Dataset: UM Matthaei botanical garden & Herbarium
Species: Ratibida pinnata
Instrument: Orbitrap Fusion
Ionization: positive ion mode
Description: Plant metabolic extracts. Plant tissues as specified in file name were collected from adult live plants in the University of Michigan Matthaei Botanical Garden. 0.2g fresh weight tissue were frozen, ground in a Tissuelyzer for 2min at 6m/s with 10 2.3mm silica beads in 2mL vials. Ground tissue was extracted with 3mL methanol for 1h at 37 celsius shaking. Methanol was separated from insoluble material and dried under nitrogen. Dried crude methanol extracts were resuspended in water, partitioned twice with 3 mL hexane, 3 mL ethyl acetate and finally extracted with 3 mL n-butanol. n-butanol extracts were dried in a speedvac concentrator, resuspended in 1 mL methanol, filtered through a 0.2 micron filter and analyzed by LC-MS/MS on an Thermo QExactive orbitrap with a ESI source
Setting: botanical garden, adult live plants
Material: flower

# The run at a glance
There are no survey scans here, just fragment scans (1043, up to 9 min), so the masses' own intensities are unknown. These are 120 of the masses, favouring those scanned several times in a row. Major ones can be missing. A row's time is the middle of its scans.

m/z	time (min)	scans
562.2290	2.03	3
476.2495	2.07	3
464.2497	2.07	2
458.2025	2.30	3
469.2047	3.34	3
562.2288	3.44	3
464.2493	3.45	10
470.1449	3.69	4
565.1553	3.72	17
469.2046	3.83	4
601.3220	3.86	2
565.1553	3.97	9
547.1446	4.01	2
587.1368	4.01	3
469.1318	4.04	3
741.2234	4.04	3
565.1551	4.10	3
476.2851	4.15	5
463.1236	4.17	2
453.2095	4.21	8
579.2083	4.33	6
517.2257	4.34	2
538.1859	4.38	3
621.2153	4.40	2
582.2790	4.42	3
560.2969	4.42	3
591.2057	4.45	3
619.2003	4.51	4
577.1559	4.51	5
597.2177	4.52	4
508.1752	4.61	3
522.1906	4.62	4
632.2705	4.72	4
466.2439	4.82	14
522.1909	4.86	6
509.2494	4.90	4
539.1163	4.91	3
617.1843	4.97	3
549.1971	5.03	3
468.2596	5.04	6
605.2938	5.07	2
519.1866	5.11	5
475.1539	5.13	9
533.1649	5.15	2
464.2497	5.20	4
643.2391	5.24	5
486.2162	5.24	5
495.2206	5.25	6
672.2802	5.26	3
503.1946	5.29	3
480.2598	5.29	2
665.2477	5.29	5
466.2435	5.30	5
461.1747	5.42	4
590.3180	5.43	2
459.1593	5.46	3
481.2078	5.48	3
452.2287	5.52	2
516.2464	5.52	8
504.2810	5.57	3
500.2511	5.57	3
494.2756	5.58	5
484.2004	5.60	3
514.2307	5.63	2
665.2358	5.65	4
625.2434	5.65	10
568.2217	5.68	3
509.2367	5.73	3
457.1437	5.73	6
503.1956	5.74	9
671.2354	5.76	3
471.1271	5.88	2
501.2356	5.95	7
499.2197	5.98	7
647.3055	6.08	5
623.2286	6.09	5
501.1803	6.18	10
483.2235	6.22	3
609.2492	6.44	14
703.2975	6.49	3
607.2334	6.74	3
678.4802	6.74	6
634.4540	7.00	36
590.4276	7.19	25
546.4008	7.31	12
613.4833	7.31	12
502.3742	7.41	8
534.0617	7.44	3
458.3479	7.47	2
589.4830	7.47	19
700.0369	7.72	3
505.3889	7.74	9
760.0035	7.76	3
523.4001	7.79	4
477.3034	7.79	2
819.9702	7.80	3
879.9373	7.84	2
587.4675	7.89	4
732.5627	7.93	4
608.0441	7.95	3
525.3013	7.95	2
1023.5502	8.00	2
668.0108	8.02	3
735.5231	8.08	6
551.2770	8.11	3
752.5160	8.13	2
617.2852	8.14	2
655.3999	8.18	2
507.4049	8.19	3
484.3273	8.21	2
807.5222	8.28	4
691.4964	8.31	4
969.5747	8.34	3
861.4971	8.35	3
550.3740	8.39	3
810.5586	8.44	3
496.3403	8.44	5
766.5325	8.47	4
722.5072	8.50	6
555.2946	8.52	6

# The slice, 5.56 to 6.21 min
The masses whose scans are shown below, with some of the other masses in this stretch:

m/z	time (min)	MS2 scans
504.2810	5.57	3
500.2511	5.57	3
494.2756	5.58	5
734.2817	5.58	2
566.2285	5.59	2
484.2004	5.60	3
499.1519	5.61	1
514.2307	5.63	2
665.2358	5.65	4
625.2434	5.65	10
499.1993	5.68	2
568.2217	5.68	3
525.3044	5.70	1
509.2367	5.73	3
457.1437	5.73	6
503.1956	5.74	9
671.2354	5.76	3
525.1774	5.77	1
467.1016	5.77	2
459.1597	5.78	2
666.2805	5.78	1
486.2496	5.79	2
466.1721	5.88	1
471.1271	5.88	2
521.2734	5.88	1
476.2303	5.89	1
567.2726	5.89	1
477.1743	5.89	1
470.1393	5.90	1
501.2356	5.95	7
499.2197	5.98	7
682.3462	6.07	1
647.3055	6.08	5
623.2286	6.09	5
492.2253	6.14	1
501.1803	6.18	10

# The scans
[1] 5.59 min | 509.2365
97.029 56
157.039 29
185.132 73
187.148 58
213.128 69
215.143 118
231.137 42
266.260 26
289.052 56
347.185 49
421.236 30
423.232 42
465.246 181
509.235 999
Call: Best ion formula, uncertain: C24H38NaO10+. This scan alone may not settle the call. Confidence 0.69.
Peak assignments:
  97.029 C5H5O2+
  185.132 C14H17+
  187.148 C14H19+
  213.128 C15H17O+
  215.143 C15H19O+
  231.137 C15H19O2+
  289.052 C9H14NaO9+
  347.185 C20H27O5+
  465.246 C23H38NaO8+
  509.235 C24H38NaO10+ (precursor)

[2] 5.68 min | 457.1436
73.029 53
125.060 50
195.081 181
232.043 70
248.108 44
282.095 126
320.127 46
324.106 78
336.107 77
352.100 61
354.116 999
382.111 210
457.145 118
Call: Best ion formula, uncertain: C23H25N2O6S+. Confidence 0.51.
Peak assignments:
  73.029 C3H5O2+
  125.060 C7H9O2+
  232.043 C12H10NO2S+
  248.108 C17H14NO+
  282.095 C17H16NOS+
  320.127 C20H18NO3+
  324.106 C19H18NO2S+
  336.107 C20H18NO2S+
  352.100 C20H18NO3S+
  354.116 C20H20NO3S+
  382.111 C21H20NO4S+
  457.145 C23H25N2O6S+ (precursor)

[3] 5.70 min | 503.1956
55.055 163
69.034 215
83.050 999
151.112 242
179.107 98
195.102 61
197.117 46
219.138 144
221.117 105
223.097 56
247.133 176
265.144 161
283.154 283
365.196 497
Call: By mass alone: 83.050 C5H7O+, 69.034 C4H5O+, 55.055 C4H7+. Candidate ion formulas, none certain: C24H31N4O6S+, score 0.09.

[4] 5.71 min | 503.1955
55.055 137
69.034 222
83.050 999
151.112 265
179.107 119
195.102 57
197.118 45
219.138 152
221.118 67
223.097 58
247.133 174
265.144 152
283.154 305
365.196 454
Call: By mass alone: 151.112 C10H15O+, 83.050 C5H7O+, 69.034 C4H5O+, 55.055 C4H7+. Candidate ion formulas, none certain: C23H35O10S+, score 0.36.

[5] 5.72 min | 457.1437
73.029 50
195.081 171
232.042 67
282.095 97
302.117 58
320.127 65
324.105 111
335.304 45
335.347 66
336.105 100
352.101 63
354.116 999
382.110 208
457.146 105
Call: Best ion formula, uncertain: C23H25N2O6S+. Confidence 0.51.
Peak assignments:
  73.029 C3H5O2+
  232.042 C12H10NO2S+
  282.095 C17H16NOS+
  302.117 C20H16NO2+
  320.127 C20H18NO3+
  324.105 C19H18NO2S+
  336.105 C20H18NO2S+
  352.101 C20H18NO3S+
  354.116 C20H20NO3S+
  382.110 C21H20NO4S+
  457.146 C23H25N2O6S+ (precursor)

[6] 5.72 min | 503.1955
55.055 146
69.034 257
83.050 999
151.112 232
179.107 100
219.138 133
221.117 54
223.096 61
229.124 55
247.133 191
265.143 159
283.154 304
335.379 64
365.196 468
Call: By mass alone: 151.112 C10H15O+, 83.050 C5H7O+, 69.034 C4H5O+, 55.055 C4H7+.

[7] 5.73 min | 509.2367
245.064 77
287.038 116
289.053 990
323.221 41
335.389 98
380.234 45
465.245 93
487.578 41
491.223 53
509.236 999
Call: Likely formula C24H38O10 ([M+Na]+, ion C24H38NaO10+). Confidence 0.96.
Peak assignments:
  245.064 C8H14NaO7+
  287.038 C9H12NaO9+
  289.053 C9H14NaO9+
  323.221 C19H31O4+
  465.245 C23H38NaO8+
  509.236 C24H38NaO10+ (precursor)

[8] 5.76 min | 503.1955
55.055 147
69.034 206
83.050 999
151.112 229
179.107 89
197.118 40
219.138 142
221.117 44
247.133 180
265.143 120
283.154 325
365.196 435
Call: By mass alone: 151.112 C10H15O+, 83.050 C5H7O+, 69.034 C4H5O+, 55.055 C4H7+. Candidate ion formulas, none certain: C24H31N4O6S+, score 0.09.

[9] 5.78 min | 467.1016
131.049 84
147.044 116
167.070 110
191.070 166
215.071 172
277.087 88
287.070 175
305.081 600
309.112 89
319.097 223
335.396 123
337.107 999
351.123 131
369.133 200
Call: Candidate ion formulas, none certain: C21H23O10S+, score 0.12.

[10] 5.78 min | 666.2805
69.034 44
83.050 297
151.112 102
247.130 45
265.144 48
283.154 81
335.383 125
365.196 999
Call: By mass alone: 151.112 C10H15O+, 83.050 C5H7O+.

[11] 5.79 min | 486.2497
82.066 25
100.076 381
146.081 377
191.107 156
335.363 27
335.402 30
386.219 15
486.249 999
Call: By mass alone: 146.081 C6H12NO3+, 100.076 C5H10NO+, 82.066 C5H8N+. Candidate ion formulas, none certain: C27H36NO7+, score 0.44.

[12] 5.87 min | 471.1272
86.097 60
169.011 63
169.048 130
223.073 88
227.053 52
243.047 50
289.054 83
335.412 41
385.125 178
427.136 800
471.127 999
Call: Best ion formula, uncertain: C22H24NaO10+. This scan alone may not settle the call. Confidence 0.69.
Peak assignments:
  169.011 C5H6NaO5+
  169.048 C6H10NaO4+
  223.073 C13H12NaO2+
  227.053 C8H12NaO6+
  243.047 C8H12NaO7+
  289.054 C9H14NaO9+
  385.125 C19H22NaO7+
  427.136 C21H24NaO8+
  471.127 C22H24NaO10+ (precursor)

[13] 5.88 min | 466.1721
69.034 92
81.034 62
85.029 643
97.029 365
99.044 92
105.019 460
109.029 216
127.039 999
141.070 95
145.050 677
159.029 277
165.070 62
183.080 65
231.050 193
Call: Likely formula C22H24O10 ([M+NH4]+, ion C22H28NO10+). Confidence 0.94.
Possible structures for C22H24O10 [M+NH4]+ (probability):
  12% O=C(O)CC(=O)OCC1OC(OCc2cccc(Oc3ccccc3)c2)C(O)C(O)C1O (in silico)
  88% none of these
Peak assignments:
  69.034 C4H5O+
  81.034 C5H5O+
  85.029 C4H5O2+
  97.029 C5H5O2+
  99.044 C5H7O2+
  105.019 C3H5O4+
  109.029 C6H5O2+
  127.039 C6H7O3+
  141.070 C11H9+
  145.050 C6H9O4+
  159.029 C6H7O5+
  165.070 C13H9+
  183.080 C13H11O+
  231.050 C9H11O7+

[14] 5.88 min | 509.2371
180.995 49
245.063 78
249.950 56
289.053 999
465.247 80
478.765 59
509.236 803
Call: Likely formula C24H38O10 ([M+Na]+, ion C24H38NaO10+). Confidence 0.97.
Peak assignments:
  245.063 C8H14NaO7+
  289.053 C9H14NaO9+
  465.247 C23H38NaO8+
  509.236 C24H38NaO10+ (precursor)

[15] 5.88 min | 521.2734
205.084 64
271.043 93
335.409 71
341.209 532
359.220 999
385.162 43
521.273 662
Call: Best ion formula, uncertain: C26H42NaO9+. Confidence 0.53.
Peak assignments:
  205.084 C10H14NaO3+
  271.043 C9H12NaO8+
  341.209 C20H30NaO3+
  359.220 C20H32NaO4+
  521.273 C26H42NaO9+ (precursor)

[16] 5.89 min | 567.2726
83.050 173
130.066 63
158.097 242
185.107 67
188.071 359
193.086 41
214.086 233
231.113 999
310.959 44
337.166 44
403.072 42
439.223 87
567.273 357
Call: By mass alone: 158.097 C11H12N+, 130.066 C9H8N+, 83.050 C5H7O+.

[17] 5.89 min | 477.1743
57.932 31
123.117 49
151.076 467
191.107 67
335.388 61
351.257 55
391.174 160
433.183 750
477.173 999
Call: Best ion formula, uncertain: C22H30NaO10+. This scan alone may not settle the call. Confidence 0.70.
Peak assignments:
  123.117 C9H15+
  151.076 C9H11O2+
  191.107 C12H15O2+
  391.174 C19H28NaO7+
  433.183 C21H30NaO8+
  477.173 C22H30NaO10+ (precursor)

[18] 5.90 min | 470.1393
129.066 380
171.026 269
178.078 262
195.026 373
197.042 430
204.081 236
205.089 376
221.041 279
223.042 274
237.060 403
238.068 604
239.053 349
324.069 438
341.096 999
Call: Precursor loses C5H7NO3 to 341.096. By mass alone: 129.066 C5H9N2O2+.

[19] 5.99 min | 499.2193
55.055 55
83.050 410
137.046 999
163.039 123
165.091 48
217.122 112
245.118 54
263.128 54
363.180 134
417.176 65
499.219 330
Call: Best ion formula, uncertain: C24H35O11+. This scan alone may not settle the call.

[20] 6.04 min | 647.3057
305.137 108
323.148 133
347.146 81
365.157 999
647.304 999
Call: Likely formula C32H48O12 ([M+Na]+, ion C32H48NaO12+). Confidence 0.94.
Peak assignments:
  305.137 C15H22NaO5+
  347.146 C17H24NaO6+
  365.157 C17H26NaO7+
  647.304 C32H48NaO12+ (precursor)

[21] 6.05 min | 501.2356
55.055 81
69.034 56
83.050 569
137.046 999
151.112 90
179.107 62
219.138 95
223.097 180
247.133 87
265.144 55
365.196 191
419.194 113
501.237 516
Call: By mass alone: 151.112 C10H15O+, 137.046 C5H5N4O+, 83.050 C5H7O+, 69.034 C4H5O+, 55.055 C4H7+.

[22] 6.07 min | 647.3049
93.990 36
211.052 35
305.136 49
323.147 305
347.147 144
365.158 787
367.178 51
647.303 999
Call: Likely formula C32H48O12 ([M+Na]+, ion C32H48NaO12+). Confidence 0.94.
Peak assignments:
  305.136 C15H22NaO5+
  323.147 C15H24NaO6+
  347.147 C17H24NaO6+
  365.158 C17H26NaO7+
  647.303 C32H48NaO12+ (precursor)

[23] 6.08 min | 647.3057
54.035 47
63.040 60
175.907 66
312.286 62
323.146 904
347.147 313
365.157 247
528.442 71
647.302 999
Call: Likely formula C32H48O12 ([M+Na]+, ion C32H48NaO12+). Confidence 0.95.
Peak assignments:
  323.146 C15H24NaO6+
  347.147 C17H24NaO6+
  365.157 C17H26NaO7+
  647.302 C32H48NaO12+ (precursor)

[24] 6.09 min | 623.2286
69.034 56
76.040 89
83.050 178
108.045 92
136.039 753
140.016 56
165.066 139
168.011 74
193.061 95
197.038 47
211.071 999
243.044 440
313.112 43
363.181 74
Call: By mass alone: 108.045 C6H6NO+, 83.050 C5H7O+, 76.040 C2H6NO2+, 69.034 C4H5O+.

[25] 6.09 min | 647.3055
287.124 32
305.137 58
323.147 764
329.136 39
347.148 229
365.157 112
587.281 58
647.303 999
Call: Likely formula C32H48O12 ([M+Na]+, ion C32H48NaO12+). Confidence 0.95.
Peak assignments:
  305.137 C15H22NaO5+
  323.147 C15H24NaO6+
  329.136 C17H22NaO5+
  365.157 C17H26NaO7+
  587.281 C30H44NaO10+
  647.303 C32H48NaO12+ (precursor)

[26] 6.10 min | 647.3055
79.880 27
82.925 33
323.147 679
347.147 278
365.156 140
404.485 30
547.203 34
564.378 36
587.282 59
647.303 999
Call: Likely formula C32H48O12 ([M+Na]+, ion C32H48NaO12+). Confidence 0.96.
Peak assignments:
  323.147 C15H24NaO6+
  347.147 C17H24NaO6+
  365.156 C17H26NaO7+
  587.282 C30H44NaO10+
  647.303 C32H48NaO12+ (precursor)

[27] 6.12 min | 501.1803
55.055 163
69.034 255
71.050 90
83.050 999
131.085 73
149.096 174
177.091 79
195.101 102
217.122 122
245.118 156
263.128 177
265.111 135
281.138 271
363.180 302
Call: By mass alone: 149.096 C10H13O+, 131.085 C10H11+, 83.050 C5H7O+, 71.050 C4H7O+, 69.034 C4H5O+. Candidate ion formulas, none certain: C23H35O8P2+, score 0.47; C23H33O10S+, score 0.20.

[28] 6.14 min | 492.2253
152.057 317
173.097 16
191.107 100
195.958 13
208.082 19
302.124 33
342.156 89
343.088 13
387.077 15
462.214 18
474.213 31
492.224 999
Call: Likely formula C26H29N5O5 ([M+H]+, ion C26H30N5O5+). Confidence 0.84. Likely class: Imidazopyrimidines.
Peak assignments:
  152.057 C5H6N5O+
  173.097 C12H13O+
  191.107 C12H15O2+
  208.082 C8H10N5O2+
  302.124 C14H16N5O3+
  342.156 C17H20N5O3+
  462.214 C25H28N5O4+
  474.213 C26H28N5O4+
  492.224 C26H30N5O5+ (precursor)

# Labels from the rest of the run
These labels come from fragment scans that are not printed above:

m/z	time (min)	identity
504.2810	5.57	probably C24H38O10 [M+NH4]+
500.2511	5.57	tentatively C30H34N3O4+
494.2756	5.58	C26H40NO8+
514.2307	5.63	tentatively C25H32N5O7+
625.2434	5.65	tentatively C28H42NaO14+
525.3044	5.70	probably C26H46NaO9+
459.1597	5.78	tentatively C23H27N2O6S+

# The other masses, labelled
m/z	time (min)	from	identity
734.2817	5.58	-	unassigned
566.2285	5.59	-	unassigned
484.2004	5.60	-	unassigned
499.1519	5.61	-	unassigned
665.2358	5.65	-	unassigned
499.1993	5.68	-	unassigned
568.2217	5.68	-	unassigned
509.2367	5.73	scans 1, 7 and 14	probably C24H38O10 [M+Na]+
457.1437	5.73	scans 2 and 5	tentatively C23H25N2O6S+
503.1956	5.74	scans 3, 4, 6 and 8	unassigned
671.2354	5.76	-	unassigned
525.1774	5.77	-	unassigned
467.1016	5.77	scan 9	unassigned
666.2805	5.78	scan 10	unassigned
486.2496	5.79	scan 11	unassigned
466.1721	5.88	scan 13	probably C22H24O10 [M+NH4]+
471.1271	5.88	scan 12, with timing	probably [M+Na]+ of the molecule that gives 466.1721 (C22H24O10)
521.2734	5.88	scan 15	tentatively C26H42NaO9+
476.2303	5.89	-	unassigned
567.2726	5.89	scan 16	unassigned
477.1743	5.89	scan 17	tentatively C22H30NaO10+
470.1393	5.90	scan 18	unassigned
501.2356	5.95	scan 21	unassigned
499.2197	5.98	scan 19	tentatively C24H35O11+
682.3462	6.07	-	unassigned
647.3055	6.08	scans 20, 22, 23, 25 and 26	probably C32H48O12 [M+Na]+
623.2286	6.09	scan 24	unassigned
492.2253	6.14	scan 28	probably C26H29N5O5 [M+H]+
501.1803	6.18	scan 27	unassigned

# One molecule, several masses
- At 5.88 min, 2 masses probably come from one molecule, C22H24O10: 466.1721 [M+NH4]+ and 471.1271 [M+Na]+.